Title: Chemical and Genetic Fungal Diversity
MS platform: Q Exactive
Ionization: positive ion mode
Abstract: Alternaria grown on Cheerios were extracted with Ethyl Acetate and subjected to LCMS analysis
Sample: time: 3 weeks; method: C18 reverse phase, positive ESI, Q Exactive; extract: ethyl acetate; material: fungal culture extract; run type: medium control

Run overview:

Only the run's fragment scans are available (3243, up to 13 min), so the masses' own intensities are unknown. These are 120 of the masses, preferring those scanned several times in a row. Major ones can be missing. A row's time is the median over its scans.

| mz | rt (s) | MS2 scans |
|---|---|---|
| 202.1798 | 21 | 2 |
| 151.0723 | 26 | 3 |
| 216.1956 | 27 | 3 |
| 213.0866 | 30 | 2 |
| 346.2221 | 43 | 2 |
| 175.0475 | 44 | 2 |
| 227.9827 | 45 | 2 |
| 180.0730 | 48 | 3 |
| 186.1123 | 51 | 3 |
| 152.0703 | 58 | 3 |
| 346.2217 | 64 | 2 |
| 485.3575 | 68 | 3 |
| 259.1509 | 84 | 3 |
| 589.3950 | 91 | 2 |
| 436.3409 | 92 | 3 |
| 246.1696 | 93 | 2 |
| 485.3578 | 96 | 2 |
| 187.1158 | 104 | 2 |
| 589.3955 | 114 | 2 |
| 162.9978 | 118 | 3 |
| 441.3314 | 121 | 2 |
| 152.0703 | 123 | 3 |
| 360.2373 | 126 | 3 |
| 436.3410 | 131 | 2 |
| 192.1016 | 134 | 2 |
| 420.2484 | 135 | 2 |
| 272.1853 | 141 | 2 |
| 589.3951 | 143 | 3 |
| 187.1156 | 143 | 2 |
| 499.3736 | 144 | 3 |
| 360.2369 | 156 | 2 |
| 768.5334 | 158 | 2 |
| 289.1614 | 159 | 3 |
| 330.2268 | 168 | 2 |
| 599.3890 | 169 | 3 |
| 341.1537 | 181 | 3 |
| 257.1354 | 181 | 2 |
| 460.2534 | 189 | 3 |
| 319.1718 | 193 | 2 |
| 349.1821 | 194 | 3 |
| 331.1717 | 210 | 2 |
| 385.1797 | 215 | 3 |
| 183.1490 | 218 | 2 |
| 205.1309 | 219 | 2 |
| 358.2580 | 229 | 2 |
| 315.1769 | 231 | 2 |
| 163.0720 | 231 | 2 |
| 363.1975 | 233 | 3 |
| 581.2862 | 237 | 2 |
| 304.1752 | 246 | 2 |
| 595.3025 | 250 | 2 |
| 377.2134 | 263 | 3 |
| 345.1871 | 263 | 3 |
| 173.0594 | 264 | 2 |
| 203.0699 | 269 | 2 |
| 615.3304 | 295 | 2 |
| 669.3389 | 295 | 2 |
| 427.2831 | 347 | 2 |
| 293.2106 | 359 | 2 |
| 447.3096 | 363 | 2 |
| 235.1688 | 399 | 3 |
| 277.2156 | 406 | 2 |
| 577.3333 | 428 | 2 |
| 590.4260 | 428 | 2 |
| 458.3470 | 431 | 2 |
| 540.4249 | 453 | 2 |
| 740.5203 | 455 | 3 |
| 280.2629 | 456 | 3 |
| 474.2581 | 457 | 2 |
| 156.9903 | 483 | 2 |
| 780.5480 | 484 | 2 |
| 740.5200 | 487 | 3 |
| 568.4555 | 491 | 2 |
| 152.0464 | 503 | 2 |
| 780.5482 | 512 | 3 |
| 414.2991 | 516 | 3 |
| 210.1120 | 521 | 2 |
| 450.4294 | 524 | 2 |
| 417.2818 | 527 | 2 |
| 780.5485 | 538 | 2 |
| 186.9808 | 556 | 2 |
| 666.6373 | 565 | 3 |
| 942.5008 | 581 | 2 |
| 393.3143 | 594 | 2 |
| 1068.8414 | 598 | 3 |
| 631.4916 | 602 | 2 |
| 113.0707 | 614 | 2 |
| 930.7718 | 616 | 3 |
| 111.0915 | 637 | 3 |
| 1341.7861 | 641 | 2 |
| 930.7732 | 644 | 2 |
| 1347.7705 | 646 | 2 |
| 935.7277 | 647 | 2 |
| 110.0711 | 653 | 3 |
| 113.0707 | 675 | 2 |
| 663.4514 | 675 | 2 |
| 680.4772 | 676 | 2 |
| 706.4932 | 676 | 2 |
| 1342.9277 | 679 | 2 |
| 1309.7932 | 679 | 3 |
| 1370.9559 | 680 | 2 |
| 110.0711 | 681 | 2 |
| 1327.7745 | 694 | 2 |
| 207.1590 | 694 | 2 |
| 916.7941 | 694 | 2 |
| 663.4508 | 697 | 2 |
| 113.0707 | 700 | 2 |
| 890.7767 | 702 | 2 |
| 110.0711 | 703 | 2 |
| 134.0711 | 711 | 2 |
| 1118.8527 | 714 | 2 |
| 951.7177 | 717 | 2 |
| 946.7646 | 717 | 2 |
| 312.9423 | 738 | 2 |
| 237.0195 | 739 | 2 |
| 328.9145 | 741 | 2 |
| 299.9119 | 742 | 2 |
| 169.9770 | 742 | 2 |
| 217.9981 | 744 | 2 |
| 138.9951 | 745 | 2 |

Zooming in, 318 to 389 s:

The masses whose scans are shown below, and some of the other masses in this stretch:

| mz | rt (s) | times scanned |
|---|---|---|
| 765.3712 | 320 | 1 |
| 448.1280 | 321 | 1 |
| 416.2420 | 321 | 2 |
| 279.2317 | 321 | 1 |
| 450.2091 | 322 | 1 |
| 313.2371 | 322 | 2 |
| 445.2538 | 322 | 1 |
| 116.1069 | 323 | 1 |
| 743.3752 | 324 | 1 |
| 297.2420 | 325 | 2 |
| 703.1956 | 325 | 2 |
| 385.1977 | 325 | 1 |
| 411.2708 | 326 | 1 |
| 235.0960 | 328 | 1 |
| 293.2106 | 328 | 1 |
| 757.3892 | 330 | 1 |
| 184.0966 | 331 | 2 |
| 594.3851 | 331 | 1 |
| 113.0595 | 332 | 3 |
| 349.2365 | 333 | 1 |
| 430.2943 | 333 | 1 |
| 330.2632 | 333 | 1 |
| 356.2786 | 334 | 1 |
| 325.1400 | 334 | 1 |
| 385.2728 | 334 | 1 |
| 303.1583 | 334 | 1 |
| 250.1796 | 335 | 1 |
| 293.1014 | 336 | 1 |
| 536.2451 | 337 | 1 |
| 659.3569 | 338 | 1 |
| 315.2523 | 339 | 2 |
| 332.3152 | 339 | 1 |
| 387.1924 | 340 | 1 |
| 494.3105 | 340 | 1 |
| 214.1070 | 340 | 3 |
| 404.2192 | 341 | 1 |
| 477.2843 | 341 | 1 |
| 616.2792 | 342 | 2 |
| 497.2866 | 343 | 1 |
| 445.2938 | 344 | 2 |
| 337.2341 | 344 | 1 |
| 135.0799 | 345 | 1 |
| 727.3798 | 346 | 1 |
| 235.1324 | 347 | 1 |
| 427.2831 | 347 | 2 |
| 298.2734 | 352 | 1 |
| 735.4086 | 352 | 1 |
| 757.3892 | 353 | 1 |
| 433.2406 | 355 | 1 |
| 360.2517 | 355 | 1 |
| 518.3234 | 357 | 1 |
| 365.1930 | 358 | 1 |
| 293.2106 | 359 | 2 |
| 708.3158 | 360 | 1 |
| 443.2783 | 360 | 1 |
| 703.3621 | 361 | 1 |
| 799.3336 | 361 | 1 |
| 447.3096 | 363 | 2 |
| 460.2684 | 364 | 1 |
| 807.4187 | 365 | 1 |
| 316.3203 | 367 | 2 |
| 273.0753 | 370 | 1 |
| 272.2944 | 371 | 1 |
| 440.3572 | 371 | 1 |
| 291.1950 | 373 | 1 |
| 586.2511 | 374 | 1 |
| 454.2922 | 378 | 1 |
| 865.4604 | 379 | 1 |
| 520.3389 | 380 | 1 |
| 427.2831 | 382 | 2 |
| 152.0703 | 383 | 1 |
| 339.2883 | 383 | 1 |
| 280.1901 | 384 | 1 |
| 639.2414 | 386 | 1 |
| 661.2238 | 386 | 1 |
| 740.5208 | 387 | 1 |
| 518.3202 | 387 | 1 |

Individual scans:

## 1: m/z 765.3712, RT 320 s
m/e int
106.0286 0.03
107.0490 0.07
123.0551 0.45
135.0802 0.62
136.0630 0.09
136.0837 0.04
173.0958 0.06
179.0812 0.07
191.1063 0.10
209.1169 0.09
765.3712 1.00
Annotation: Fragments with one fitting formula: 135.0802 C9H11O+, 123.0551 C6H7N2O+, 107.0490 C7H7O+.

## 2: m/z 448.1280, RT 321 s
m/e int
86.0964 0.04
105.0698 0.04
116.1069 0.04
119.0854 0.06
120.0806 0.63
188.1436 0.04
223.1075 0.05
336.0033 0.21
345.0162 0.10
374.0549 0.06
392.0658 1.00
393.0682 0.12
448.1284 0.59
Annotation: Neutral losses: C4H8 to 392.0658. Fragments with one fitting formula: 120.0806 C8H10N+, 119.0854 C9H11+.

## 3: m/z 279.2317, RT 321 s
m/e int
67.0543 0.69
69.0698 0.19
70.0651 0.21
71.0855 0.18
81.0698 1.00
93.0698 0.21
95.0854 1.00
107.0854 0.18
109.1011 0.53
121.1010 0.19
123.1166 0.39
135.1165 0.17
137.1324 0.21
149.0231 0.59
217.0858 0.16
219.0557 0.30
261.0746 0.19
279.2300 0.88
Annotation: Fragments with one fitting formula: 137.1324 C10H17+, 135.1165 C10H15+, 123.1166 C9H15+, 121.1010 C9H13+, 109.1011 C8H13+, 107.0854 C8H11+, 95.0854 C7H11+, 93.0698 C7H9+, 81.0698 C6H9+, 71.0855 C5H11+, 70.0651 C4H8N+, 69.0698 C5H9+, 67.0543 C5H7+.

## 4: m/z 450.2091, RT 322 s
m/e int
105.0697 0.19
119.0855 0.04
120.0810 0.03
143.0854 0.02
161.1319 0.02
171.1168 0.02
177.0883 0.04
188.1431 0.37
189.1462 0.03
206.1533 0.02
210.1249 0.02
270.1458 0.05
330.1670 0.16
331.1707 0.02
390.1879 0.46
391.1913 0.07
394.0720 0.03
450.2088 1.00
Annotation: Neutral losses: C2H4O2 to 390.1879, C6H12O6 to 270.1458. Fragments with one fitting formula: 171.1168 C13H15+, 120.0810 C8H10N+, 119.0855 C9H11+, 105.0697 C8H9+.

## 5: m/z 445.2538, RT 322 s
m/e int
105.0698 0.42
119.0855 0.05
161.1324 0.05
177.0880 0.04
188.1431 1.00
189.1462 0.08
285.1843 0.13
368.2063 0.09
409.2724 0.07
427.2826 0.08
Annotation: Candidate ion formulas, none certain: C21H37N2O8+ 0.30. Fragments with one fitting formula: 161.1324 C12H17+, 105.0698 C8H9+.

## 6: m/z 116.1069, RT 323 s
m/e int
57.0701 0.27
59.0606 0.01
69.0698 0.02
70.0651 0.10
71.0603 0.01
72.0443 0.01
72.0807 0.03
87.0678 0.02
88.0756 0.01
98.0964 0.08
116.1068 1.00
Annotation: Composition C6H14NO+; not identified further. Confidence 1.00.
Peak formulas, by exact mass:
57.0701: C4H9+
69.0698: C5H9+
70.0651: C4H8N+
72.0443: C3H6NO+
72.0807: C4H10N+
88.0756: C4H10NO+
98.0964: C6H12N+
116.1068: precursor

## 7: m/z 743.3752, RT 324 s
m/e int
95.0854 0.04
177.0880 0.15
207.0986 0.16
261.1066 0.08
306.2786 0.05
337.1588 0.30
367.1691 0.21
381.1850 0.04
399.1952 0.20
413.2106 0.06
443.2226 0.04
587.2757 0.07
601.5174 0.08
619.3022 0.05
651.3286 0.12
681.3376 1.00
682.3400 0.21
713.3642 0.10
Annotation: Best ion formula, uncertain: C42H56NaO10+. A better scan would help confirm this. Confidence 0.83.
Peak formulas, by exact mass:
95.0854: C7H11+
177.0880: C9H14NaO2+
207.0986: C10H16NaO3+
337.1588: C25H21O+
367.1691: C26H23O2+
381.1850: C27H25O2+
399.1952: C27H27O3+
413.2106: C28H29O3+
619.3022: C40H43O6+
681.3376: C40H50NaO8+
713.3642: C41H54NaO9+

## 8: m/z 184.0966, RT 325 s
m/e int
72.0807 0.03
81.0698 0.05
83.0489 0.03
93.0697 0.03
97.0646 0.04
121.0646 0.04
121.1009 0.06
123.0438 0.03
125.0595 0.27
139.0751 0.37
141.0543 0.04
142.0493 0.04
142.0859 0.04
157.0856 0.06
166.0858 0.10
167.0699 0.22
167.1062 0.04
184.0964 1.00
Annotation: Ion C9H14NO3+, likely [M+H]+ of C9H13NO3; structure open. Confidence 0.91.
Chance of each structure for C9H13NO3 [M+H]+:
3-Aipta, CC(=O)C1=C(O)C(C(C)C)NC1=O 0.15
something else 0.85
Peak formulas, by exact mass:
72.0807: C4H10N+
81.0698: C6H9+
83.0489: C5H7O+
93.0697: C7H9+
97.0646: C6H9O+
121.0646: C8H9O+
123.0438: C7H7O2+
125.0595: C7H9O2+
139.0751: C8H11O2+
141.0543: C7H9O3+
142.0493: C6H8NO3+
142.0859: C7H12NO2+
157.0856: C8H13O3+
166.0858: C9H12NO2+
167.0699: C9H11O3+
184.0964: precursor

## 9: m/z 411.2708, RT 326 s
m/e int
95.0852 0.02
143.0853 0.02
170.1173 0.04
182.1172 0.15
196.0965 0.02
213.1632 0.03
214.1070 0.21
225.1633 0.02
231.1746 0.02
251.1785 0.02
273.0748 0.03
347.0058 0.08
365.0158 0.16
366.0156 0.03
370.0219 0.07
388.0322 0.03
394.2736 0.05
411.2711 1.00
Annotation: Fragments with one fitting formula: 170.1173 C9H16NO2+, 143.0853 C11H11+, 95.0852 C7H11+.

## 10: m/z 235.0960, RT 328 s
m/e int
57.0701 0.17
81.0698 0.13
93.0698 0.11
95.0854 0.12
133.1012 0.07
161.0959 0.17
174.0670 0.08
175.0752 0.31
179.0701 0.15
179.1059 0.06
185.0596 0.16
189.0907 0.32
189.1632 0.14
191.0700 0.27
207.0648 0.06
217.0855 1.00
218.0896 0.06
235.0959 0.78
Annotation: Ion C13H15O4+, likely [M+H]+ of C13H14O4; structure open. Confidence 0.82.
Peak formulas, by exact mass:
57.0701: C4H9+
81.0698: C6H9+
93.0698: C7H9+
95.0854: C7H11+
133.1012: C10H13+
161.0959: C11H13O+
175.0752: C11H11O2+
179.0701: C10H11O3+
179.1059: C11H15O2+
185.0596: C12H9O2+
189.0907: C12H13O2+
191.0700: C11H11O3+
207.0648: C11H11O4+
217.0855: C13H13O3+
235.0959: precursor

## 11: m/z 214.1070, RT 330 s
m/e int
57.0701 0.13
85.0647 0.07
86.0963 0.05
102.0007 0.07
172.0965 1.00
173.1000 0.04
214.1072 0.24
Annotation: Composition C10H16NO4+; not identified further. Confidence 1.00.
Peak formulas, by exact mass:
57.0701: C4H9+
85.0647: C5H9O+
86.0963: C5H12N+
172.0965: C8H14NO3+
214.1072: precursor

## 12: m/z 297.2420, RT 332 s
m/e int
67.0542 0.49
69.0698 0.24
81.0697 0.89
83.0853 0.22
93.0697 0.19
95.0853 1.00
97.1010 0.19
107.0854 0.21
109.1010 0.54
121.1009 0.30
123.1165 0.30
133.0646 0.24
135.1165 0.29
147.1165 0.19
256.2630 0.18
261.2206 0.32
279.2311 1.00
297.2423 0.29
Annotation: Composition C18H33O3+; not identified further. Confidence 1.00.
Peak formulas, by exact mass:
67.0542: C5H7+
69.0698: C5H9+
81.0697: C6H9+
83.0853: C6H11+
93.0697: C7H9+
95.0853: C7H11+
97.1010: C7H13+
107.0854: C8H11+
109.1010: C8H13+
121.1009: C9H13+
123.1165: C9H15+
133.0646: C9H9O+
135.1165: C10H15+
147.1165: C11H15+
261.2206: C18H29O+
279.2311: C18H31O2+
297.2423: precursor

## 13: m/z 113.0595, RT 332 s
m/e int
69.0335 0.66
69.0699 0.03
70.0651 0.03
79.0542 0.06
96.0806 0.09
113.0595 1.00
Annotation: Composition C6H9O2+; not identified further. Possibly formed in the source. Confidence 1.00.
Peak formulas, by exact mass:
69.0335: C4H5O+
69.0699: C5H9+
113.0595: precursor

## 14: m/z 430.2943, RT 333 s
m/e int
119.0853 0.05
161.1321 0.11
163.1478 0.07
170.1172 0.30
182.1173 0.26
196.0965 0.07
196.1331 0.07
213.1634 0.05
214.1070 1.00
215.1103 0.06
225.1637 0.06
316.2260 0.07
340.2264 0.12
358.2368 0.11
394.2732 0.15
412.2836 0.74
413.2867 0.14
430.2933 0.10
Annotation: C26H39NO4, [M+H]+, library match (level 2). SMILES CCC(C)c1c(O)c(C(=O)C2C3C(C)CC(C)CC3C=CC2C2(C)OC2C)c(O)n1C.
Peak formulas, by exact mass:
119.0853: C9H11+
161.1321: C12H17+
163.1478: C12H19+
170.1172: C9H16NO2+ (*c1c(O)c(C(C)CC)n(C)c1O)
182.1173: C10H16NO2+
196.0965: C10H14NO3+ (*C(=O)c1c(O)c(C(C)CC)n(C)c1O)
196.1331: C11H18NO2+
213.1634: C16H21+
214.1070: C10H16NO4+
225.1637: C17H21+
316.2260: C20H30NO2+
340.2264: C22H30NO2+
358.2368: C22H32NO3+ (*C1C=CC2CC(C)CC(C)C2C1C(=O)c1c(O)c(C(C)CC)n(C)c1O)
394.2732: C26H36NO2+
412.2836: C26H38NO3+
430.2933: precursor

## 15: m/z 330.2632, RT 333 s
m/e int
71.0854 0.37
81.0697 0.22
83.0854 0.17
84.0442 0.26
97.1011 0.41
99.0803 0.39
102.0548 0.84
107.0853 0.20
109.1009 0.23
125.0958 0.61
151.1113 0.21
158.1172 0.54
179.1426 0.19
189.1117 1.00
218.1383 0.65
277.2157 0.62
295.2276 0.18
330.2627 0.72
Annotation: Composition C18H36NO4+; not identified further. Confidence 0.98.
Peak formulas, by exact mass:
71.0854: C5H11+
81.0697: C6H9+
83.0854: C6H11+
84.0442: C4H6NO+
97.1011: C7H13+
99.0803: C6H11O+
102.0548: C4H8NO2+
107.0853: C8H11+
109.1009: C8H13+
125.0958: C8H13O+
151.1113: C10H15O+
158.1172: C8H16NO2+
179.1426: C12H19O+
189.1117: C9H17O4+
218.1383: C10H20NO4+
277.2157: C18H29O2+
330.2627: precursor

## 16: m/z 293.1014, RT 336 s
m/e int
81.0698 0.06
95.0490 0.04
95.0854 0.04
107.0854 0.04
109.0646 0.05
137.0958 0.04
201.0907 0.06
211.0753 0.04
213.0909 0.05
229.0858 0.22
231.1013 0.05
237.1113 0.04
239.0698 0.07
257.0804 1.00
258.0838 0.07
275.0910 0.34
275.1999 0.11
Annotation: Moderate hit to Altenuene, COc1cc(O)c2c(c1)C1=CC(O)C(O)CC1(C)OC2=O; C15H16O6 as [M+H]+. The formula is firmer than the structure.
Peak formulas, by exact mass:
201.0907: C13H13O2+
211.0753: C14H11O2+
213.0909: C14H13O2+
229.0858: C14H13O3+
231.1013: C14H15O3+
239.0698: C15H11O3+
257.0804: C15H13O4+
275.0910: C15H15O5+

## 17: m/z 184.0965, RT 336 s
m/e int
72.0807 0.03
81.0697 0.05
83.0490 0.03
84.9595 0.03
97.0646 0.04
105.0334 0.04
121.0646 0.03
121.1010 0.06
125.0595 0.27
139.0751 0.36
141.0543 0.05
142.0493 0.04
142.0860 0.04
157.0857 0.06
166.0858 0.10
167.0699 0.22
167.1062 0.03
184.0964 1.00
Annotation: Ion C9H14NO3+, likely [M+H]+ of C9H13NO3; structure open. Confidence 0.90.
Chance of each structure for C9H13NO3 [M+H]+:
3-Aipta, CC(=O)C1=C(O)C(C(C)C)NC1=O 0.15
something else 0.85
Peak formulas, by exact mass:
72.0807: C4H10N+
81.0697: C6H9+
83.0490: C5H7O+
97.0646: C6H9O+
105.0334: C7H5O+
121.0646: C8H9O+
125.0595: C7H9O2+
139.0751: C8H11O2+
141.0543: C7H9O3+
142.0493: C6H8NO3+
142.0860: C7H12NO2+
157.0857: C8H13O3+
166.0858: C9H12NO2+
167.0699: C9H11O3+
184.0964: precursor

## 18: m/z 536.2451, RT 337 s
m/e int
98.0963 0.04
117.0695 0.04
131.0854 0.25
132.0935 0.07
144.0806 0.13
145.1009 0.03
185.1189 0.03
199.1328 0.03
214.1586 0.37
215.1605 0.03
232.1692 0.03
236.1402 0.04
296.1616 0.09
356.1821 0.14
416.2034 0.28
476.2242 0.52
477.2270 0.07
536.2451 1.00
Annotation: Candidate ion formulas, none certain: C25H39NNaO10+ 0.24. Neutral losses: C2H4O2 to 476.2242, C6H12O6 to 356.1821. Fragments with one fitting formula: 145.1009 C11H13+, 144.0806 C10H10N+, 131.0854 C10H11+, 117.0695 C9H9+, 98.0963 C6H12N+.

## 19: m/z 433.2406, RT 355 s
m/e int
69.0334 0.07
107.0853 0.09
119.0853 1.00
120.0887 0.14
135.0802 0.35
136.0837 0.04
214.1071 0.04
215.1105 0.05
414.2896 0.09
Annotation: Composition C24H34NO6+; not identified further. What was isolated is the M+1 isotope of that ion. Confidence 0.93.

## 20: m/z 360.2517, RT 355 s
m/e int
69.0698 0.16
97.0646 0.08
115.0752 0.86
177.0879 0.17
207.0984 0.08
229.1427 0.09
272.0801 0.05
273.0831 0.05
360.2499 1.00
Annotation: Candidate ion formulas, none certain: C22H34NO3+ 0.18. Fragments with one fitting formula: 115.0752 C6H11O2+, 97.0646 C6H9O+, 69.0698 C5H9+.

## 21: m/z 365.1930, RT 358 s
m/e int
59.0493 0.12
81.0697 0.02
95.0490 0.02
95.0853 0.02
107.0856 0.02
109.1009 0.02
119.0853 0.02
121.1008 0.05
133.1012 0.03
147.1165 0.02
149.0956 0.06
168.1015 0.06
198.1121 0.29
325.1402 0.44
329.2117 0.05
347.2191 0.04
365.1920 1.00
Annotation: Best ion formula, uncertain: C18H30NaO6+. This ion alone may not settle the call.

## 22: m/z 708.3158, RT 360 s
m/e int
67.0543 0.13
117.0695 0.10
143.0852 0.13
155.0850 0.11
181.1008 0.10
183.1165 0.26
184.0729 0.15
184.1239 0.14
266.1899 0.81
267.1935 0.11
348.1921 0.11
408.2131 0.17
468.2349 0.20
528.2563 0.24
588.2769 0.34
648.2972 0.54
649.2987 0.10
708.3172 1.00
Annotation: Fragments with one fitting formula: 155.0850 C12H11+, 143.0852 C11H11+, 117.0695 C9H9+, 67.0543 C5H7+.

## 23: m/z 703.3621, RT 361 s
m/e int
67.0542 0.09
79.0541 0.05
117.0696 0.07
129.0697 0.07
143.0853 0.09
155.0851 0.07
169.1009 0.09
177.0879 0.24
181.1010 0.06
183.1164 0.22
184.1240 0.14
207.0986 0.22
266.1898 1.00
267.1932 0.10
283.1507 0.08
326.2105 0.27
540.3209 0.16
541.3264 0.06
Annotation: Fragments with one fitting formula: 169.1009 C13H13+, 155.0851 C12H11+, 143.0853 C11H11+, 129.0697 C10H9+, 117.0696 C9H9+, 79.0541 C6H7+, 67.0542 C5H7+.

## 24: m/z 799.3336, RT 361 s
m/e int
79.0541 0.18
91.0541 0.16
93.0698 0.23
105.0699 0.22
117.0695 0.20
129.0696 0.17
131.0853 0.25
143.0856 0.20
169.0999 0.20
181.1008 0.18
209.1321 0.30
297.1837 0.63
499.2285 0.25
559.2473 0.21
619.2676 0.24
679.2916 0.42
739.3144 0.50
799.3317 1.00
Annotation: Neutral losses: C2H4O2 to 739.3144. Fragments with one fitting formula: 143.0856 C11H11+, 131.0853 C10H11+, 129.0696 C10H9+, 117.0695 C9H9+, 105.0699 C8H9+, 93.0698 C7H9+, 91.0541 C7H7+, 79.0541 C6H7+.

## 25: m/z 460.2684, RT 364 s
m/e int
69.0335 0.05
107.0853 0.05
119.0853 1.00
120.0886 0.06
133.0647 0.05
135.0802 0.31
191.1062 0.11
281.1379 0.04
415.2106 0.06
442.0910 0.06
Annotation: Ion C26H38NO6+, likely [M+NH4]+ of C26H34O6; structure open. A better scan would help confirm this. Confidence 0.76.
Peak formulas, by exact mass:
69.0335: C4H5O+
107.0853: C8H11+
119.0853: C9H11+
133.0647: C9H9O+
135.0802: C9H11O+
191.1062: C12H15O2+
281.1379: C15H21O5+
415.2106: C24H31O6+

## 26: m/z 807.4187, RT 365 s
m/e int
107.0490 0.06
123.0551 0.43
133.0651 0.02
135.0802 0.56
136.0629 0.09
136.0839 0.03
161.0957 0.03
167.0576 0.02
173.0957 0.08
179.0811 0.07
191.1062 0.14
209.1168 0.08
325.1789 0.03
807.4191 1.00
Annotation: Fragments with one fitting formula: 135.0802 C9H11O+, 123.0551 C6H7N2O+, 107.0490 C7H7O+.

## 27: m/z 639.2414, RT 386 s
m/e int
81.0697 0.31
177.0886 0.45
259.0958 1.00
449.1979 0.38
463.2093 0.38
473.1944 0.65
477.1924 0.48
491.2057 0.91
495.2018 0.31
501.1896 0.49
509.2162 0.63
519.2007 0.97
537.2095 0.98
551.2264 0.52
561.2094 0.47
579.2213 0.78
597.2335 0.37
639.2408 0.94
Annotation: [M+H]+ of C34H38O12; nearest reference C1(C)(OC(C)=O)C(=O)C2=COC3(C=C2C(=C2C(=O)C(C)(OC(C)=O)C(=O)C4=COC5(CCCC(C)O5)CC42)C1=O)CCCC(C)O3, or a close isomer.
Peak formulas, by exact mass:
81.0697: C6H9+
259.0958: C15H15O4+
463.2093: C28H31O6+
473.1944: C29H29O6+
491.2057: C29H31O7+
495.2018: C28H31O8+
501.1896: C30H29O7+
509.2162: C29H33O8+
519.2007: C30H31O8+
537.2095: C30H33O9+
551.2264: C31H35O9+
561.2094: C32H33O9+
579.2213: C32H35O10+
597.2335: C32H37O11+
639.2408: precursor

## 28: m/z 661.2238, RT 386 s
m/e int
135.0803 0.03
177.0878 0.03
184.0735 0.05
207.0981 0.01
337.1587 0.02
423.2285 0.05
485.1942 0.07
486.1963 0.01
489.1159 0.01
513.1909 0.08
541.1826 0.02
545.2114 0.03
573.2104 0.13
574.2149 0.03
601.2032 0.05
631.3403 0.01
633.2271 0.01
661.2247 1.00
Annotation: Comes out with scan 27, and together they fit one molecule, C34H38O12, as [M+H]+ there and [M+Na]+ here. Without that clue: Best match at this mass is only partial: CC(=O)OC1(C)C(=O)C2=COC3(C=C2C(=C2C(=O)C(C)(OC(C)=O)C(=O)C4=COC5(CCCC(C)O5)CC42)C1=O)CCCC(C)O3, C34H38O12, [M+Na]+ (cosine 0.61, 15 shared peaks). Neutral losses: C2H4O2 to 601.2032. Fragments with one fitting formula: 135.0803 C9H11O+.

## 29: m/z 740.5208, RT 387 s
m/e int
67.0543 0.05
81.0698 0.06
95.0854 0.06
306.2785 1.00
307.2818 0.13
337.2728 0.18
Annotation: Ion C41H75NO8P+, likely [M+H]+ of C41H74NO8P; structure open. Confidence 0.96.
Peak formulas, by exact mass:
67.0543: C5H7+
81.0698: C6H9+
95.0854: C7H11+
306.2785: C20H36NO+
337.2728: C21H37O3+

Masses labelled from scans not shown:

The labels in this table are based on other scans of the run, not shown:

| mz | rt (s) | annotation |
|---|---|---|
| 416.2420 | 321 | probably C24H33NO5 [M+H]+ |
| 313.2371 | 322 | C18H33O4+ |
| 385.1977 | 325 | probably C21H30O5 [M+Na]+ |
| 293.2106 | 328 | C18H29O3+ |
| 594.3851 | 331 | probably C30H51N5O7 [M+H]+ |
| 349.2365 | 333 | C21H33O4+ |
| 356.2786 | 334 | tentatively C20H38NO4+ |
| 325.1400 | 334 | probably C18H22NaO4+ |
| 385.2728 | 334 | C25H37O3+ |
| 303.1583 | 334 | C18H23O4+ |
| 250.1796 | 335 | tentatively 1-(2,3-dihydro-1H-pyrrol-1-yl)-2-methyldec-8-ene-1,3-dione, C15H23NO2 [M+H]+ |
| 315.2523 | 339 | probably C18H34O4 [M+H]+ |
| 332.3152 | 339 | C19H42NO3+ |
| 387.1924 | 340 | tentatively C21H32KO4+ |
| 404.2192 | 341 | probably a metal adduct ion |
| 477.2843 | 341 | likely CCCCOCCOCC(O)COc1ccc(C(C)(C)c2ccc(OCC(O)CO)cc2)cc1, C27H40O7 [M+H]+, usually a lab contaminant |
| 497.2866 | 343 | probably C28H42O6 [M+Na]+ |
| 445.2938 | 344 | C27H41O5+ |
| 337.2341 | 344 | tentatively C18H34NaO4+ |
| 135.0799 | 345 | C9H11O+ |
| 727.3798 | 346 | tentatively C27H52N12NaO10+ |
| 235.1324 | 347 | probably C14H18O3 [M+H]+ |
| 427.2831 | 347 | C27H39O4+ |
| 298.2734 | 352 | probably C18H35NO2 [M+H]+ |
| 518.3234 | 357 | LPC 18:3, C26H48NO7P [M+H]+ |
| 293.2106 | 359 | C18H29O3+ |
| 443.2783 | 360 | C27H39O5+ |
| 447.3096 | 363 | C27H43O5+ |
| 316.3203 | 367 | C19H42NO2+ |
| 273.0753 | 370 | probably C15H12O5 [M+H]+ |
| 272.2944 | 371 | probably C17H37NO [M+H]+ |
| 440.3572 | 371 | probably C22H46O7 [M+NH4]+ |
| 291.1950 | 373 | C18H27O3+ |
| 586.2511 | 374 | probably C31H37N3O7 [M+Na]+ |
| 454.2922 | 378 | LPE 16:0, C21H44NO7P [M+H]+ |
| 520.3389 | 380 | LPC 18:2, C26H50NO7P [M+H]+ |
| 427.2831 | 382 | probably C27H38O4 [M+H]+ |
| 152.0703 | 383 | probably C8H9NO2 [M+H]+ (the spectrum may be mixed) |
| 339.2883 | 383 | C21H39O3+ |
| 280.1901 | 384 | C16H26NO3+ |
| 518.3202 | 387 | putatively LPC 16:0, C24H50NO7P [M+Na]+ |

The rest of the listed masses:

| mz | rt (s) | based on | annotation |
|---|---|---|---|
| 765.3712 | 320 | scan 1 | unknown |
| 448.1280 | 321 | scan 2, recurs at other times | unknown (perhaps background, or a peak's tail) |
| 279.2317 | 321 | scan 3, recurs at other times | unknown (perhaps background, or a peak's tail) |
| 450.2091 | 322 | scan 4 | unknown |
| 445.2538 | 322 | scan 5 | unknown |
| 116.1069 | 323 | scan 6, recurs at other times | C6H14NO+ (perhaps background, or a peak's tail) |
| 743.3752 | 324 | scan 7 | tentatively C42H56NaO10+ |
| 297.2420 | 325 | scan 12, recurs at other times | C18H33O3+ (perhaps background, or a peak's tail) |
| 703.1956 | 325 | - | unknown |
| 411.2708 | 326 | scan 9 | unknown |
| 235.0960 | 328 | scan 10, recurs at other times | probably C13H14O4 [M+H]+ (perhaps background, or a peak's tail) |
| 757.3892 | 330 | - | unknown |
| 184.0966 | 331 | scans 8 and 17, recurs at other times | probably C9H13NO3 [M+H]+ (perhaps background, or a peak's tail) |
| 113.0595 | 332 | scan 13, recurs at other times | C6H9O2+ (perhaps background, or a peak's tail) |
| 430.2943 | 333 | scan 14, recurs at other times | putatively CCC(C)c1c(O)c(C(=O)C2C3C(C)CC(C)CC3C=CC2C2(C)OC2C)c(O)n1C, C26H39NO4 [M+H]+ (perhaps background, or a peak's tail) |
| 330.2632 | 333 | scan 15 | C18H36NO4+ |
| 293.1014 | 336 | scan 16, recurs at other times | tentatively Altenuene or an isomer, C15H16O6 [M+H]+ (perhaps background, or a peak's tail) |
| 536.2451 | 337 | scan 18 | unknown |
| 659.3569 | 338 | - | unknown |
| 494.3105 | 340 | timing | probably [M+NH4]+ of the molecule that gives 477.2843 (C27H40O7), usually a lab contaminant |
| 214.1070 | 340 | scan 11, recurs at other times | C10H16NO4+ (perhaps background, or a peak's tail) |
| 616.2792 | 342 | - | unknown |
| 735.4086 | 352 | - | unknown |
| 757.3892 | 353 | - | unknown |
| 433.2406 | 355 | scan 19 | perhaps an isotope peak of C24H34NO6+ |
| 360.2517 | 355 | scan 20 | unknown |
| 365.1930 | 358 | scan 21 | tentatively C18H30NaO6+ |
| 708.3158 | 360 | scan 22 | unknown |
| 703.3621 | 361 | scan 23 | unknown |
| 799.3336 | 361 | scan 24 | unknown |
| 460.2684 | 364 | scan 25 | probably C26H34O6 [M+NH4]+ |
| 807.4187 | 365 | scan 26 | unknown |
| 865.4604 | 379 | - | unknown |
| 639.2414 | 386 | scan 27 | tentatively CC(=O)OC1(C)C(=O)C2=COC3(C=C2C(=C2C(=O)C(C)(OC(C)=O)C(=O)C4=COC5(CCCC(C)O5)CC42)C1=O)CCCC(C)O3 or an isomer, C34H38O12 [M+H]+ |
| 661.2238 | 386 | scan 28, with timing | probably [M+Na]+ of the molecule that gives 639.2414 (C34H38O12) |
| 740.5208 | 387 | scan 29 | probably C41H74NO8P [M+H]+ |

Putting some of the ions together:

- At 341 s, 2 masses probably come from one molecule, likely CCCCOCCOCC(O)COc1ccc(C(C)(C)c2ccc(OCC(O)CO)cc2)cc1 (C27H40O7), usually a lab contaminant: 477.2843 [M+H]+ and 494.3105 [M+NH4]+.
- At 386 s, 2 masses probably come from one molecule, tentatively CC(=O)OC1(C)C(=O)C2=COC3(C=C2C(=C2C(=O)C(C)(OC(C)=O)C(=O)C4=COC5(CCCC(C)O5)CC42)C1=O)CCCC(C)O3 or an isomer (C34H38O12): 639.2414 [M+H]+ and 661.2238 [M+Na]+.